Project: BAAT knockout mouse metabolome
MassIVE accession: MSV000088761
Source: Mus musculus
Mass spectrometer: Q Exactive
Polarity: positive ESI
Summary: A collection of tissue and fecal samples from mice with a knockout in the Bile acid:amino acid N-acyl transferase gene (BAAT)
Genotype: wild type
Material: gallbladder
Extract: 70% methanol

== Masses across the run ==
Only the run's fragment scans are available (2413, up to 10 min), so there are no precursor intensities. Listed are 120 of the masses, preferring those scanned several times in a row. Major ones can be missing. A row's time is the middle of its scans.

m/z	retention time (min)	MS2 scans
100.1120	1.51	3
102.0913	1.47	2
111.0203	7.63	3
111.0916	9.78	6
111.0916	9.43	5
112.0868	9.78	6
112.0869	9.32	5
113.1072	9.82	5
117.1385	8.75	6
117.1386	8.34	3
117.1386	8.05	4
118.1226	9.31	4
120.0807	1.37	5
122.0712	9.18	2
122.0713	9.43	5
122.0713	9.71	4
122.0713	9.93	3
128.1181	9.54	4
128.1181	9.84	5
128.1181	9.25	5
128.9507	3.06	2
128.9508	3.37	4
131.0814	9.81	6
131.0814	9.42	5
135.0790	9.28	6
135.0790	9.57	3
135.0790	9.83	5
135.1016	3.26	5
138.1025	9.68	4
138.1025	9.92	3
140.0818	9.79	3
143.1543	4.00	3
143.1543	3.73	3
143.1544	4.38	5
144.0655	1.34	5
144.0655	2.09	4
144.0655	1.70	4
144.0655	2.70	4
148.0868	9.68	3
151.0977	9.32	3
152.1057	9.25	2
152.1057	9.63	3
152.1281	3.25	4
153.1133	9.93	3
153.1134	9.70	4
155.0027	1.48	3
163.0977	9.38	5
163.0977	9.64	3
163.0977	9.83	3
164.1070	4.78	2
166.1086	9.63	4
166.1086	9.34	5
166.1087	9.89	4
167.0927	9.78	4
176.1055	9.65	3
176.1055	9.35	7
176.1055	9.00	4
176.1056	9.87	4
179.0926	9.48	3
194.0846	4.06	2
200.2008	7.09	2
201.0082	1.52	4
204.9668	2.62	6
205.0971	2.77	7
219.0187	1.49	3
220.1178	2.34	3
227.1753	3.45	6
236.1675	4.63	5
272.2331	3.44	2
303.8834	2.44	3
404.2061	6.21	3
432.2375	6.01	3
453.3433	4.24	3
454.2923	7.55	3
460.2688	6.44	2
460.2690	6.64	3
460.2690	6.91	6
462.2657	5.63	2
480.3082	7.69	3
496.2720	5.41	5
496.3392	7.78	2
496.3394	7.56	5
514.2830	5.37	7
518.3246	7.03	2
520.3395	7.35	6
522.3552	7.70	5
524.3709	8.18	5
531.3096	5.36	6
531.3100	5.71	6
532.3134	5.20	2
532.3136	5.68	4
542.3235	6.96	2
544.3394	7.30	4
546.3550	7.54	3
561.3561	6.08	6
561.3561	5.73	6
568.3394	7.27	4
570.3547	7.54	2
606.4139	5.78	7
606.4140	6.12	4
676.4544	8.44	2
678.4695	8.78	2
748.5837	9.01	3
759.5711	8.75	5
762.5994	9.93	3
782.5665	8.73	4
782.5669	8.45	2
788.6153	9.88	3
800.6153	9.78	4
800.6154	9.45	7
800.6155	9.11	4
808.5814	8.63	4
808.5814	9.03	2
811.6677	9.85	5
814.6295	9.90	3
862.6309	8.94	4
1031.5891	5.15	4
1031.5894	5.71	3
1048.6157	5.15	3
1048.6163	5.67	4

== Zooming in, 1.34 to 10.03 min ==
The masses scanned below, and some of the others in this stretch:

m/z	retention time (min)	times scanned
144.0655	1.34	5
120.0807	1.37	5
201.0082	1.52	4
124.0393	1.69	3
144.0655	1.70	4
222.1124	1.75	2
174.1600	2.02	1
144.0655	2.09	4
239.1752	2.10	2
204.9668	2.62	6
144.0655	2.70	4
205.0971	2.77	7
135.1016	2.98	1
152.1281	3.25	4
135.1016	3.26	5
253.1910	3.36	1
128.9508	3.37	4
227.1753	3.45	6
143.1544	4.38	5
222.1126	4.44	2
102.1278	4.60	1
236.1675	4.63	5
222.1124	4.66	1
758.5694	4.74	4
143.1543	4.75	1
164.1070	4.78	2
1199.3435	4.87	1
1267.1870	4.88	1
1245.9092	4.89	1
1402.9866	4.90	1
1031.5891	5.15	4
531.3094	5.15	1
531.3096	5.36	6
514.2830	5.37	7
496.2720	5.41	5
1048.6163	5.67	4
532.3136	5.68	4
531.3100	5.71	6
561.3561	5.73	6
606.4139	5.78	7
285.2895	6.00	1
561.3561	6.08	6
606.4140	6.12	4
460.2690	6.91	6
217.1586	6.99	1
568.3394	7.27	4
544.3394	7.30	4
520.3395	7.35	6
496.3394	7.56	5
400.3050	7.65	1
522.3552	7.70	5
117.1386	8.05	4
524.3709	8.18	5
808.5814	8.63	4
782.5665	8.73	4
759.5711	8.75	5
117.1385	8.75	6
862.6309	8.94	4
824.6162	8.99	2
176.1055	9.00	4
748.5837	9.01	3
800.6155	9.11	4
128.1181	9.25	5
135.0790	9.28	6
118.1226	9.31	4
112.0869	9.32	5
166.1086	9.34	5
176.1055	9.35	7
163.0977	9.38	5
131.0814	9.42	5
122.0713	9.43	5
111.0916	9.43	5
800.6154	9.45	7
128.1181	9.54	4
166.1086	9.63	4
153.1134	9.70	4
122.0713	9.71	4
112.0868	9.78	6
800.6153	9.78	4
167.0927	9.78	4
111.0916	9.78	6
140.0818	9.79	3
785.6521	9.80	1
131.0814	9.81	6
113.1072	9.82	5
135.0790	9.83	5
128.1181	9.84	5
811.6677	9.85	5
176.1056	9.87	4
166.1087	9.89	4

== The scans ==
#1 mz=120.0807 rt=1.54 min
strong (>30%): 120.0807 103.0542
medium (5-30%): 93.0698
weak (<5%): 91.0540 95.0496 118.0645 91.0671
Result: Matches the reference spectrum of Phenylethanolamine. Formula C8H11NO, ion [M+H-H2O]+, structure NCC(O)c1ccccc1. Stereochemistry is not determined. Class: Organonitrogen compounds.
Peak assignments: 91.0540: C7H7+ benzyl/tropylium | 93.0698: C7H9+ loss of HCN | 103.0542: C8H7+ loss of NH3 | 120.0807: C8H10N+ (precursor)

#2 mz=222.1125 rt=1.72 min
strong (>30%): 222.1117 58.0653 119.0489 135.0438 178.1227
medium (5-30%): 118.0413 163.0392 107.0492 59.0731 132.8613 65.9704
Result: Ion formula C12H16NO3+; adduct and structure open. Estimated probability 1.00.
Peak assignments: 58.0653: C3H8N+ | 107.0492: C7H7O+ | 118.0413: C8H6O+• | 119.0489: C8H7O+ | 135.0438: C8H7O2+ loss of C4H9NO | 163.0392: C9H7O3+ loss of C3H9N | 178.1227: C11H16NO+ loss of CO2 | 222.1117: C12H16NO3+ (precursor)

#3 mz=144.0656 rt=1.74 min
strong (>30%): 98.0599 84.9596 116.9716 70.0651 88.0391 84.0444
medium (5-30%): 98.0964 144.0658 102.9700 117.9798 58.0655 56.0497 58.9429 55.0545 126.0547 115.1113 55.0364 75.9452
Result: Ion formula C6H10NO3+; adduct and structure open. Estimated probability 0.99.
Peak assignments: 55.0545: C4H7+ loss of C2H3NO3 | 56.0497: C3H6N+ loss of C3H4O3 | 58.0655: C3H8N+ loss of C3H2O3 | 70.0651: C4H8N+ loss of C2H2O3 | 84.0444: C4H6NO+ loss of C2H4O2 | 88.0391: C3H6NO2+ loss of C3H4O | 98.0599: C5H8NO+ loss of CH2O2 | 126.0547: C6H8NO2+ loss of H2O | 144.0658: C6H10NO3+ (precursor)

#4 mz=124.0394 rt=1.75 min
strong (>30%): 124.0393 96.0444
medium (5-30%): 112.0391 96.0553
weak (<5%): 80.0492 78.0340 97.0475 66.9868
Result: Ion formula C6H6NO2+; adduct and structure open. Estimated probability 1.00. Class: Pyridines and derivatives.
Peak assignments: 78.0340: C5H4N+ loss of CH2O2 | 80.0492: C5H6N+ loss of CO2 | 96.0444: C5H6NO+ loss of CO | 124.0393: C6H6NO2+ (precursor)

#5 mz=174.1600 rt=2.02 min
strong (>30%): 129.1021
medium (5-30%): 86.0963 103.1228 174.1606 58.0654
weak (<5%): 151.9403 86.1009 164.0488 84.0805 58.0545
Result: Ion formula C8H20N3O+; adduct and structure open. Estimated probability 1.00.
Structure candidates for C8H19N3O [M+H]+, most likely first: 1-[3-(dimethylamino)propyl]-3-ethylurea, CCNC(=O)NCCCN(C)C, p=0.20 | something else, p=0.80
Peak assignments: 58.0654: C3H8N+ | 86.0963: C5H12N+ loss of C3H8N2O | 103.1228: C5H15N2+ loss of C3H5NO | 129.1021: C6H13N2O+ loss of C2H7N | 174.1606: C8H20N3O+ (precursor)

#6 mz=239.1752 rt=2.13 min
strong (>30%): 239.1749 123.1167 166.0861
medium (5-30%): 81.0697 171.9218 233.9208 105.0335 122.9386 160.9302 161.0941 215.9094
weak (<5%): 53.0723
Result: Likely formula C13H22N2O2 ([M+H]+, ion C13H23N2O2+). Estimated probability 0.94.
Structure candidates for C13H22N2O2 [M+H]+, most likely first: 1-(2,2,6,6-tetramethylpiperidin-4-yl)pyrrolidine-2,5-dione, CC1(C)CC(N2C(=O)CCC2=O)CC(C)(C)N1, p=0.49 | 1-(2,2,6,6-tetramethylpiperidin-4-yl)pyrrolidine-2,4-dione, CC1(C)CC(N2CC(=O)CC2=O)CC(C)(C)N1, p=0.12 | 3-(2,2,6,6-tetramethylpiperidin-4-yl)pyrrolidine-2,5-dione, CC1(C)CC(C2CC(=O)NC2=O)CC(C)(C)N1, p=0.04 | something else, p=0.35
Peak assignments: 81.0697: C6H9+ | 105.0335: C7H5O+ | 123.1167: C9H15+ | 166.0861: C9H12NO2+ loss of C4H11N | 239.1749: C13H23N2O2+ (precursor)

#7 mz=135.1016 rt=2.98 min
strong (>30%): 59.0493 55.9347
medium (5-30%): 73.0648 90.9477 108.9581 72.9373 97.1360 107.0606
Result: Likely formula C6H14O3 ([M+H]+, ion C6H15O3+). Estimated probability 0.95. Class: Organooxygen compounds.
Peak assignments: 59.0493: C3H7O+ loss of C3H8O2 | 73.0648: C4H9O+ loss of C2H6O2

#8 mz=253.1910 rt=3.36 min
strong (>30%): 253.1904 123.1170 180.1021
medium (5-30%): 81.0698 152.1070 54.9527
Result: Likely formula C14H24N2O2 ([M+H]+, ion C14H25N2O2+). Estimated probability 0.93.
Structure candidates for C14H24N2O2 [M+H]+, most likely first: CC1CC(=O)N(C2CC(C)(C)NC(C)(C)C2)C1=O, p=0.34 | 1-(2,2,6,6-tetramethylpiperidin-4-yl)piperidine-2,6-dione, CC1(C)CC(N2C(=O)CCCC2=O)CC(C)(C)N1, p=0.15 | something else, p=0.51
Peak assignments: 81.0698: C6H9+ | 123.1170: C9H15+ | 152.1070: C9H14NO+ | 180.1021: C10H14NO2+ loss of C4H11N | 253.1904: C14H25N2O2+ (precursor)

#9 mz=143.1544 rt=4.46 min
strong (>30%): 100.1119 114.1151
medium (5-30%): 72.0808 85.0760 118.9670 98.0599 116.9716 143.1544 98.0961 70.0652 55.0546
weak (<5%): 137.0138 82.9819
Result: Ion formula C8H19N2+; adduct and structure open. Estimated probability 0.99.
Peak assignments: 55.0546: C4H7+ loss of C4H12N2 | 70.0652: C4H8N+ loss of C4H11N | 72.0808: C4H10N+ loss of C4H9N | 85.0760: C4H9N2+ loss of C4H10 | 98.0961: C6H12N+ loss of C2H7N | 100.1119: C6H14N+ loss of C2H5N | 143.1544: C8H19N2+ (precursor)

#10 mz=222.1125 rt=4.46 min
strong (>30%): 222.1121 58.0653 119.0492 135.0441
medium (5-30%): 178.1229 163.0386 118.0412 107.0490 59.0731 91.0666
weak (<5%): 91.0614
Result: Ion formula C12H16NO3+; adduct and structure open. Estimated probability 1.00.
Peak assignments: 58.0653: C3H8N+ | 107.0490: C7H7O+ | 118.0412: C8H6O+• | 119.0492: C8H7O+ | 135.0441: C8H7O2+ loss of C4H9NO | 163.0386: C9H7O3+ loss of C3H9N | 178.1229: C11H16NO+ loss of CO2 | 222.1121: C12H16NO3+ (precursor)

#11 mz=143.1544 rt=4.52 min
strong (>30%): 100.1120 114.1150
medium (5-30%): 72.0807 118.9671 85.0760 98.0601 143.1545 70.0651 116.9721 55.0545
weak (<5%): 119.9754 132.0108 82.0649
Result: Ion formula C8H19N2+; adduct and structure open. Estimated probability 0.99.
Peak assignments: 55.0545: C4H7+ loss of C4H12N2 | 70.0651: C4H8N+ loss of C4H11N | 72.0807: C4H10N+ loss of C4H9N | 85.0760: C4H9N2+ loss of C4H10 | 100.1120: C6H14N+ loss of C2H5N | 143.1545: C8H19N2+ (precursor)

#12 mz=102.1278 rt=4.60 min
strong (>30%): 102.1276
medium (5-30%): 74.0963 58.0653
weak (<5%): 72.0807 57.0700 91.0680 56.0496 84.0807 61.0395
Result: Likely Triethylamine, CCN(CC)CC (C6H15N, [M+H]+). Estimated probability 0.78. Class: Organonitrogen compounds.
Structure candidates for C6H15N [M+H]+, most likely first: Triethylamine, CCN(CC)CC, p=0.78 | something else, p=0.22
Peak assignments: 57.0700: C4H9+ loss of C2H7N | 58.0653: C3H8N+ loss of C3H8 | 72.0807: C4H10N+ loss of C2H6 | 74.0963: C4H12N+ loss of C2H4 | 102.1276: C6H16N+ (precursor)

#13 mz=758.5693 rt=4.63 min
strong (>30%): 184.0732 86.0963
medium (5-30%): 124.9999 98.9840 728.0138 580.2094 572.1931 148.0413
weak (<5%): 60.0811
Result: phosphatidylcholine; PC 34:2; C42H80NO8P; [M+H]+.
Peak assignments: 60.0811: C3H10N+ | 86.0963: C5H12N+ | 98.9840: H4O4P+ | 124.9999: C2H6O4P+ | 184.0732: C5H15NO4P+

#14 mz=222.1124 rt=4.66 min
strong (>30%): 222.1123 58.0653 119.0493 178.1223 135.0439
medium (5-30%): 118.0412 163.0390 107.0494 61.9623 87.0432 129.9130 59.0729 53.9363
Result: Ion formula C12H16NO3+; adduct and structure open. Estimated probability 1.00.
Peak assignments: 58.0653: C3H8N+ | 87.0432: C4H7O2+ | 107.0494: C7H7O+ | 118.0412: C8H6O+• | 119.0493: C8H7O+ | 135.0439: C8H7O2+ loss of C4H9NO | 163.0390: C9H7O3+ loss of C3H9N | 178.1223: C11H16NO+ loss of CO2 | 222.1123: C12H16NO3+ (precursor)

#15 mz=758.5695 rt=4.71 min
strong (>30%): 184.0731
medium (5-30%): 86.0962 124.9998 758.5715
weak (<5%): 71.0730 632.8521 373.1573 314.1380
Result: Fragments are those of a phosphatidylcholine. Mass fits PC 34:2, C42H80NO8P, as [M+H]+.
Peak assignments: 86.0962: C5H12N+ | 124.9998: C2H6O4P+ | 184.0731: C5H15NO4P+ | 758.5715: C42H81NO8P+ (precursor)

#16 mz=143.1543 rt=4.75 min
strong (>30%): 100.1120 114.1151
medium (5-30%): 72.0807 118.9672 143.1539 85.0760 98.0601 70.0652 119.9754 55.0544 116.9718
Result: Ion formula C8H19N2+; adduct and structure open. Estimated probability 0.99.
Peak assignments: 55.0544: C4H7+ loss of C4H12N2 | 70.0652: C4H8N+ loss of C4H11N | 72.0807: C4H10N+ loss of C4H9N | 85.0760: C4H9N2+ loss of C4H10 | 100.1120: C6H14N+ loss of C2H5N | 143.1539: C8H19N2+ (precursor)

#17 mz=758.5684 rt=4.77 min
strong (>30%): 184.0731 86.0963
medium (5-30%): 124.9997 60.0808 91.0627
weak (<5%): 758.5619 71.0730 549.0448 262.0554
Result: Lipid: PC 34:2 (C42H80NO8P, [M+H]+).
Peak assignments: 60.0808: C3H10N+ | 86.0963: C5H12N+ | 124.9997: C2H6O4P+ | 184.0731: C5H15NO4P+ | 758.5619: C42H81NO8P+ (precursor)

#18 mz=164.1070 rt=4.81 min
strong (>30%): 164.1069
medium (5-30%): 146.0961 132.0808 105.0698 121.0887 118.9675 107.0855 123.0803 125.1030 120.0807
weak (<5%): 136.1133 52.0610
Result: Likely formula C10H13NO ([M+H]+, ion C10H14NO+). Estimated probability 0.80.
Peak assignments: 105.0698: C8H9+ loss of C2H5NO | 107.0855: C8H11+ loss of C2H3NO | 120.0807: C8H10N+ loss of C2H4O | 121.0887: C8H11N+• | 123.0803: C8H11O+ loss of C2H3N | 132.0808: C9H10N+ loss of CH4O | 146.0961: C10H12N+ loss of H2O | 164.1069: C10H14NO+ (precursor)

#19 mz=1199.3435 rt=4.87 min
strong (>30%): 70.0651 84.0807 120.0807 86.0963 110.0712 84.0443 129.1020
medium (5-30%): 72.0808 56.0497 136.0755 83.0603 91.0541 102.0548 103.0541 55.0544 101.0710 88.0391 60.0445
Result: Small ions: 136.0755 C8H10NO+, 129.1020 C6H13N2O+, 120.0807 C8H10N+, 110.0712 C5H8N3+, 103.0541 C8H7+, 102.0548 C4H8NO2+, 101.0710 C4H9N2O+, 91.0541 C7H7+, 88.0391 C3H6NO2+, 86.0963 C5H12N+, 84.0807 C5H10N+, 84.0443 C4H6NO+, 83.0603 C4H7N2+, 72.0808 C4H10N+, 70.0651 C4H8N+, 60.0445 C2H6NO+, 56.0497 C3H6N+, 55.0544 C4H7+. Possible markers: 136.0755 (tyrosine immonium), 120.0807 (phenylalanine immonium), 110.0712 (histidine immonium). No formula scored well. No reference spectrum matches.

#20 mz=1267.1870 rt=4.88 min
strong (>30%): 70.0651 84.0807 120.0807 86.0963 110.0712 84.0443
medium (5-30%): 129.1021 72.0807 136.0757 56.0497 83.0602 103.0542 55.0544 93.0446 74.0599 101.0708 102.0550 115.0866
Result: Small ions: 136.0757 C8H10NO+, 129.1021 C6H13N2O+, 120.0807 C8H10N+, 115.0866 C5H11N2O+, 110.0712 C5H8N3+, 103.0542 C8H7+, 102.0550 C4H8NO2+, 101.0708 C4H9N2O+, 93.0446 C5H5N2+, 86.0963 C5H12N+, 84.0807 C5H10N+, 84.0443 C4H6NO+, 83.0602 C4H7N2+, 74.0599 C3H8NO+, 72.0807 C4H10N+, 70.0651 C4H8N+, 56.0497 C3H6N+, 55.0544 C4H7+. Possible markers: 136.0757 (tyrosine immonium), 120.0807 (phenylalanine immonium), 110.0712 (histidine immonium). No formula scored well. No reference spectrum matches.

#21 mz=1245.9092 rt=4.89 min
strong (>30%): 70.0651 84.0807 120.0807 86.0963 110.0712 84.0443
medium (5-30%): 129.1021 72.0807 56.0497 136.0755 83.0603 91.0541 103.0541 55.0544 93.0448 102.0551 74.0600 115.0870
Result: Small ions: 136.0755 C8H10NO+, 129.1021 C6H13N2O+, 120.0807 C8H10N+, 110.0712 C5H8N3+, 103.0541 C8H7+, 102.0551 C4H8NO2+, 93.0448 C5H5N2+, 91.0541 C7H7+, 86.0963 C5H12N+, 84.0807 C5H10N+, 84.0443 C4H6NO+, 83.0603 C4H7N2+, 74.0600 C3H8NO+, 72.0807 C4H10N+, 70.0651 C4H8N+, 56.0497 C3H6N+, 55.0544 C4H7+. Possible markers: 136.0755 (tyrosine immonium), 120.0807 (phenylalanine immonium), 110.0712 (histidine immonium). No formula scored well. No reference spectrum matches.

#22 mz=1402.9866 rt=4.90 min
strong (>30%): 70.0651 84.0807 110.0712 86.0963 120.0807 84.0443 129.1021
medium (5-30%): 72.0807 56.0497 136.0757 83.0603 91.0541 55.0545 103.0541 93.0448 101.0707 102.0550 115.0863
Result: Small ions: 136.0757 C8H10NO+, 129.1021 C6H13N2O+, 120.0807 C8H10N+, 115.0863 C5H11N2O+, 110.0712 C5H8N3+, 103.0541 C8H7+, 102.0550 C4H8NO2+, 101.0707 C4H9N2O+, 93.0448 C5H5N2+, 91.0541 C7H7+, 86.0963 C5H12N+, 84.0807 C5H10N+, 84.0443 C4H6NO+, 83.0603 C4H7N2+, 72.0807 C4H10N+, 70.0651 C4H8N+, 56.0497 C3H6N+, 55.0545 C4H7+. Possible markers: 120.0807 (phenylalanine immonium), 110.0712 (histidine immonium), 86.0963 (leucine or isoleucine immonium). No formula scored well. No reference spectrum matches.

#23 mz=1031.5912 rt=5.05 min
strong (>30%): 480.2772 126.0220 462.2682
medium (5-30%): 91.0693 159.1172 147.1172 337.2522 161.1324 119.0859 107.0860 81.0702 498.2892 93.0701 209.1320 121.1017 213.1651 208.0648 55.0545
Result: Ion formula C52H91N2O14S2+; adduct and structure open. Estimated probability 1.00. Class: Steroids and steroid derivatives.
Peak assignments: 55.0545: C4H7+ | 81.0702: C6H9+ | 93.0701: C7H9+ | 107.0860: C8H11+ | 119.0859: C9H11+ | 121.1017: C9H13+ | 126.0220: C2H8NO3S+ | 147.1172: C11H15+ | 159.1172: C12H15+ | 161.1324: C12H17+ | 480.2772: C26H42NO5S+

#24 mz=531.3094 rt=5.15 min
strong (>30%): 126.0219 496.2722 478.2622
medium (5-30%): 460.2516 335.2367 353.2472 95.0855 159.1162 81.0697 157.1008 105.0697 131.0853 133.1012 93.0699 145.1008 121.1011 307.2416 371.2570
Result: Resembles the [M+NH4]+ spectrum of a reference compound (CC(CCC(=O)O)C1CCC2C3C(O)CC4CC(NCCS(=O)(=O)O)CCC4(C)C3CCC12C, m/z 517.3306); the precursor differs by +O -H2. (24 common, 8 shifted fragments) So [M+NH4]+ of C26H43NO7S. Probably CH2 oxidized to a carbonyl; the site is not known. The formula is firmer than the structure.
Peak assignments: 81.0697: C6H9+ | 93.0699: C7H9+ | 95.0855: C7H11+ | 105.0697: C8H9+ | 121.1011: C9H13+ | 126.0219: C2H8NO3S+ | 131.0853: C10H11+ | 133.1012: C10H13+ | 145.1008: C11H13+ | 159.1162: C12H15+ | 371.2570: C24H35O3+ | 460.2516: C26H38NO4S+ | 478.2622: C26H40NO5S+ loss of 2 H2O + NH3 | 496.2722: C26H42NO6S+ loss of H2O + NH3

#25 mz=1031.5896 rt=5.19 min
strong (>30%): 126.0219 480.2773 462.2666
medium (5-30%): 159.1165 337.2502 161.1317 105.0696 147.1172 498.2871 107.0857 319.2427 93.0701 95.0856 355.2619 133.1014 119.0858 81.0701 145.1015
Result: Ion formula C52H91N2O14S2+; adduct and structure open. Estimated probability 1.00. Class: Steroids and steroid derivatives.
Peak assignments: 81.0701: C6H9+ | 93.0701: C7H9+ | 95.0856: C7H11+ | 105.0696: C8H9+ | 107.0857: C8H11+ | 119.0858: C9H11+ | 126.0219: C2H8NO3S+ | 133.1014: C10H13+ | 145.1015: C11H13+ | 147.1172: C11H15+ | 159.1165: C12H15+ | 161.1317: C12H17+ | 355.2619: C24H35O2+ | 462.2666: C26H40NO4S+ | 480.2773: C26H42NO5S+ | 498.2871: C26H44NO6S+

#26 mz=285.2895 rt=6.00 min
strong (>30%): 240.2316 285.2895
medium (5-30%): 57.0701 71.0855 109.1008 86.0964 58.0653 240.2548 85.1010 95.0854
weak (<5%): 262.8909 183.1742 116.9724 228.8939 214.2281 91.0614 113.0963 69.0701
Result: Level 3: C17H36N2O | [M+H]+ | N-[3-(Dimethylamino)propyl]dodecanamide or isomer | C(CCCCCCCCC)CC(=O)NCCCN(C)C The spectrum does not place double bonds or branches.
Peak assignments: 57.0701: C4H9+ | 58.0653: C3H8N+ | 69.0701: C5H9+ | 71.0855: C5H11+ | 85.1010: C6H13+ | 86.0964: C5H12N+ | 95.0854: C7H11+ | 109.1008: C8H13+ | 183.1742: C12H23O+ | 240.2316: C15H30NO+ loss of C2H7N | 285.2895: C17H37N2O+ (precursor)

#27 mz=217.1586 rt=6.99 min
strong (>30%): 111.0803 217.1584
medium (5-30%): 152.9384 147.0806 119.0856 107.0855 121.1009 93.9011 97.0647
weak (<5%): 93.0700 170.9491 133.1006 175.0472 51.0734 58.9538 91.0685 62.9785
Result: Ion formula C15H21O+; adduct and structure open. Estimated probability 1.00.
Peak assignments: 93.0700: C7H9+ | 97.0647: C6H9O+ | 107.0855: C8H11+ | 111.0803: C7H11O+ | 119.0856: C9H11+ loss of C6H10O | 121.1009: C9H13+ loss of C6H8O | 147.0806: C10H11O+ loss of C5H10 | 217.1584: C15H21O+ (precursor)

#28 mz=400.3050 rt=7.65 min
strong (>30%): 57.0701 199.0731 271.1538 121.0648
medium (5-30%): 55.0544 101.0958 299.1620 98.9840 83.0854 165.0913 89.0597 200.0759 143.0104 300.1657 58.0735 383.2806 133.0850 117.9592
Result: [M+NH4]+ of C22H38O5; a weak lead is Triton X-45(n=4), CC(C)(C)CC(C)(C)c1ccc(OCCOCCOCCOCCO)cc1 or something close to it. Estimated probability 0.50.
Structure candidates for C22H38O5 [M+NH4]+, most likely first: Triton X-45(n=4), CC(C)(C)CC(C)(C)c1ccc(OCCOCCOCCOCCO)cc1, p=0.34 | something else, p=0.66
Peak assignments: 55.0544: C4H7+ | 57.0701: C4H9+ | 83.0854: C6H11+ | 101.0958: C6H13O+ | 121.0648: C8H9O+ | 165.0913: C10H13O2+ | 271.1538: C14H23O5+

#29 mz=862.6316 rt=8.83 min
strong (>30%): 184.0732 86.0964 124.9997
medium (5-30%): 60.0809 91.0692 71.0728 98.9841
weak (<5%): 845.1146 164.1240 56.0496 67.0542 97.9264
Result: phosphatidylcholine; PC 42:6; C50H88NO8P; [M+H]+.
Peak assignments: 60.0809: C3H10N+ | 86.0964: C5H12N+ | 98.9841: H4O4P+ | 124.9997: C2H6O4P+ | 184.0732: C5H15NO4P+

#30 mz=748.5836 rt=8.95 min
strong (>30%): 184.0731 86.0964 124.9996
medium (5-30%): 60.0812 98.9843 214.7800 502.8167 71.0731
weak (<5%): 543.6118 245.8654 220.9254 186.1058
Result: phosphatidylcholine; PC 33:0; C41H82NO8P; [M+H]+. Sum composition; the individual chains are not resolved.
Peak assignments: 60.0812: C3H10N+ | 86.0964: C5H12N+ | 98.9843: H4O4P+ | 124.9996: C2H6O4P+ | 184.0731: C5H15NO4P+

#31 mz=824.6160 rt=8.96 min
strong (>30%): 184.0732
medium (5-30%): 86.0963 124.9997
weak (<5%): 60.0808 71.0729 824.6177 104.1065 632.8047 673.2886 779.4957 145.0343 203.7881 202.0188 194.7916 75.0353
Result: Ion formula C47H87NO8P+; adduct and structure open. Estimated probability 0.99. Class: Glycerophospholipids.
Peak assignments: 60.0808: C3H10N+ | 86.0963: C5H12N+ | 124.9997: C2H6O4P+ | 184.0732: C5H15NO4P+ | 824.6177: C47H87NO8P+ (precursor)

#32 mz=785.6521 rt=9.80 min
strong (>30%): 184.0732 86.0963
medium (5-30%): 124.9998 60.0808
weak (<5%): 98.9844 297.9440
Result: Level 3: SM 40:2;O2 | C45H89N2O6P | [M+H]+. Only the total of carbons and double bonds is known.
Peak assignments: 60.0808: C3H10N+ | 86.0963: C5H12N+ | 98.9844: H4O4P+ | 124.9998: C2H6O4P+ | 184.0732: C5H15NO4P+

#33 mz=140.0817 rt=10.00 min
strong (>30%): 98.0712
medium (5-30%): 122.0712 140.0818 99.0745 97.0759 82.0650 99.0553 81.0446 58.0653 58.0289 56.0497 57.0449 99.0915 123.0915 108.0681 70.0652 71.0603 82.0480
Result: Ion formula C6H10N3O+; adduct and structure open. This scan alone may not settle the call. Estimated probability 0.97.
Peak assignments: 56.0497: C3H6N+ loss of C3H4N2O | 57.0449: C2H5N2+ loss of C4H5NO | 58.0289: C2H4NO+ loss of C4H6N2 | 58.0653: C3H8N+ loss of C3H2N2O | 70.0652: C4H8N+ loss of C2H2N2O | 71.0603: C3H7N2+ loss of C3H3NO | 81.0446: C4H5N2+ loss of C2H5NO | 82.0650: C5H8N+ loss of CH2N2O | 97.0759: C5H9N2+ loss of HNCO | 98.0712: C4H8N3+ loss of C2H2O | 99.0553: C4H7N2O+ loss of C2H3N | 122.0712: C6H8N3+ loss of H2O | 140.0818: C6H10N3O+ (precursor)

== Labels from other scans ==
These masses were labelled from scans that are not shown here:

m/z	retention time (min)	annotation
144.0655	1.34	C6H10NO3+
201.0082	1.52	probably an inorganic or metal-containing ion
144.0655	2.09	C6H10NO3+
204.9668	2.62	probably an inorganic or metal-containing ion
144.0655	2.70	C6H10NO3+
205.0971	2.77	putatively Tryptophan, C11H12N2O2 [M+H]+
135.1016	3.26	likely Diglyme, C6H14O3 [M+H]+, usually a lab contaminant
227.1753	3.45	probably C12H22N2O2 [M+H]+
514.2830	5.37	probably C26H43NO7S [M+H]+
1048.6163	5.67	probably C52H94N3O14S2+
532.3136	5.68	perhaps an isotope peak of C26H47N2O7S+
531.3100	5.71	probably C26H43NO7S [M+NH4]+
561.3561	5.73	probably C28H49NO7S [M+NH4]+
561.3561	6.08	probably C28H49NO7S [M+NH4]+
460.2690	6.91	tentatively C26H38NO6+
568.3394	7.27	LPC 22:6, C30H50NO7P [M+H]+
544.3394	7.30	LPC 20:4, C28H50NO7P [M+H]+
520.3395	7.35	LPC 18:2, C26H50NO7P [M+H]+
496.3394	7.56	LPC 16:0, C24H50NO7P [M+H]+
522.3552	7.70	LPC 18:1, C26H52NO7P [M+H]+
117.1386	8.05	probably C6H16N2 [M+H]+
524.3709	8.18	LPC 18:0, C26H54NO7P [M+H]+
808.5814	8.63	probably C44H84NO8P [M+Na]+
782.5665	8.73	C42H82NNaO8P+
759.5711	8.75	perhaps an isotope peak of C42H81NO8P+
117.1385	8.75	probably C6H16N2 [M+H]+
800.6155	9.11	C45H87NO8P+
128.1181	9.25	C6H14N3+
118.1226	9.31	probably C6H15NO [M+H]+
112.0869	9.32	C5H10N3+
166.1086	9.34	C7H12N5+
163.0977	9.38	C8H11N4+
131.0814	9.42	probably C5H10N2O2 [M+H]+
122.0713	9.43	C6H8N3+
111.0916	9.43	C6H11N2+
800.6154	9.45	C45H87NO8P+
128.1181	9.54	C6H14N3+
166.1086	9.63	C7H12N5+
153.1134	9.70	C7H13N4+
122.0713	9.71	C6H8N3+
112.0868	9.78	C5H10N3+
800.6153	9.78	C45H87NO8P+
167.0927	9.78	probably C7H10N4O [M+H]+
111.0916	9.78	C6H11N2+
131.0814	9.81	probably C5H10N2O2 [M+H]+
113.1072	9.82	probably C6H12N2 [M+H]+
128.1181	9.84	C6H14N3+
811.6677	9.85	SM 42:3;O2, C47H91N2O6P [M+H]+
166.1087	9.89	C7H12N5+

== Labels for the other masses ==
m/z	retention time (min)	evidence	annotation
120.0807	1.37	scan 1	putatively Phenylethanolamine, C8H11NO [M+H-H2O]+
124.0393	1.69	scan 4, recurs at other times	C6H6NO2+ (perhaps background, or a peak's tail)
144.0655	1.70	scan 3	C6H10NO3+
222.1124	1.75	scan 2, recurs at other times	C12H16NO3+ (perhaps background, or a peak's tail)
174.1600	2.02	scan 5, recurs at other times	C8H20N3O+ (perhaps background, or a peak's tail)
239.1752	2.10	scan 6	probably C13H22N2O2 [M+H]+
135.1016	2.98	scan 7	probably C6H14O3 [M+H]+
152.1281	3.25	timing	probably [M+NH4]+ of the molecule that gives 135.1016 (likely Diglyme), usually a lab contaminant
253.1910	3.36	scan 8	probably C14H24N2O2 [M+H]+
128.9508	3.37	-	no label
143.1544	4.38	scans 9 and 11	C8H19N2+
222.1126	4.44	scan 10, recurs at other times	C12H16NO3+ (perhaps background, or a peak's tail)
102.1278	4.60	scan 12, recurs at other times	likely Triethylamine, C6H15N [M+H]+, usually a lab contaminant (perhaps background, or a peak's tail)
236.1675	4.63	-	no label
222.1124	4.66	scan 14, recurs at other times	C12H16NO3+ (perhaps background, or a peak's tail)
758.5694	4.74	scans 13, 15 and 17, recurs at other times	PC 34:2, C42H80NO8P [M+H]+ (perhaps background, or a peak's tail)
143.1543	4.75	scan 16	C8H19N2+
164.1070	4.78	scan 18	probably C10H13NO [M+H]+
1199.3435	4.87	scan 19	no label
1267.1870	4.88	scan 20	no label
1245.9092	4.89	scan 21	no label
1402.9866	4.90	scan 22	no label
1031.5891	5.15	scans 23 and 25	C52H91N2O14S2+
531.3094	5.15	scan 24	probably C26H43NO7S [M+NH4]+
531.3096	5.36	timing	probably [M+NH4]+ of the molecule that gives 514.2830 (C26H43NO7S)
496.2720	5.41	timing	probably [M+H-H2O]+ of the molecule that gives 514.2830 (C26H43NO7S)
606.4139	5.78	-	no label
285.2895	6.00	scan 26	tentatively N-[3-(Dimethylamino)propyl]dodecanamide or an isomer, C17H36N2O [M+H]+, usually a lab contaminant
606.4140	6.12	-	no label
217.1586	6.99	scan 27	C15H21O+
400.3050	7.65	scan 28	tentatively Triton X-45(n=4) or an isomer, C22H38O5 [M+NH4]+, usually a lab contaminant
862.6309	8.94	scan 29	PC 42:6, C50H88NO8P [M+H]+
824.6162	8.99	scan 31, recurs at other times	C47H87NO8P+ (perhaps background, or a peak's tail)
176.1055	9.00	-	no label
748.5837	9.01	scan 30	PC 33:0, C41H82NO8P [M+H]+
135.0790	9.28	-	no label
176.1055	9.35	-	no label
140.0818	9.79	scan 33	probably C6H10N3O+
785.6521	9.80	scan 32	SM 40:2;O2, C45H89N2O6P [M+H]+
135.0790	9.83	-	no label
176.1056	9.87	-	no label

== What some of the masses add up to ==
- At 3.26 min, 2 masses probably come from one molecule, likely Diglyme (C6H14O3), usually a lab contaminant: 135.1016 [M+H]+ and 152.1281 [M+NH4]+.
- At 5.37 min, 3 masses probably come from one molecule, C26H43NO7S: 514.2830 [M+H]+, 531.3096 [M+NH4]+ and 496.2720 [M+H-H2O]+.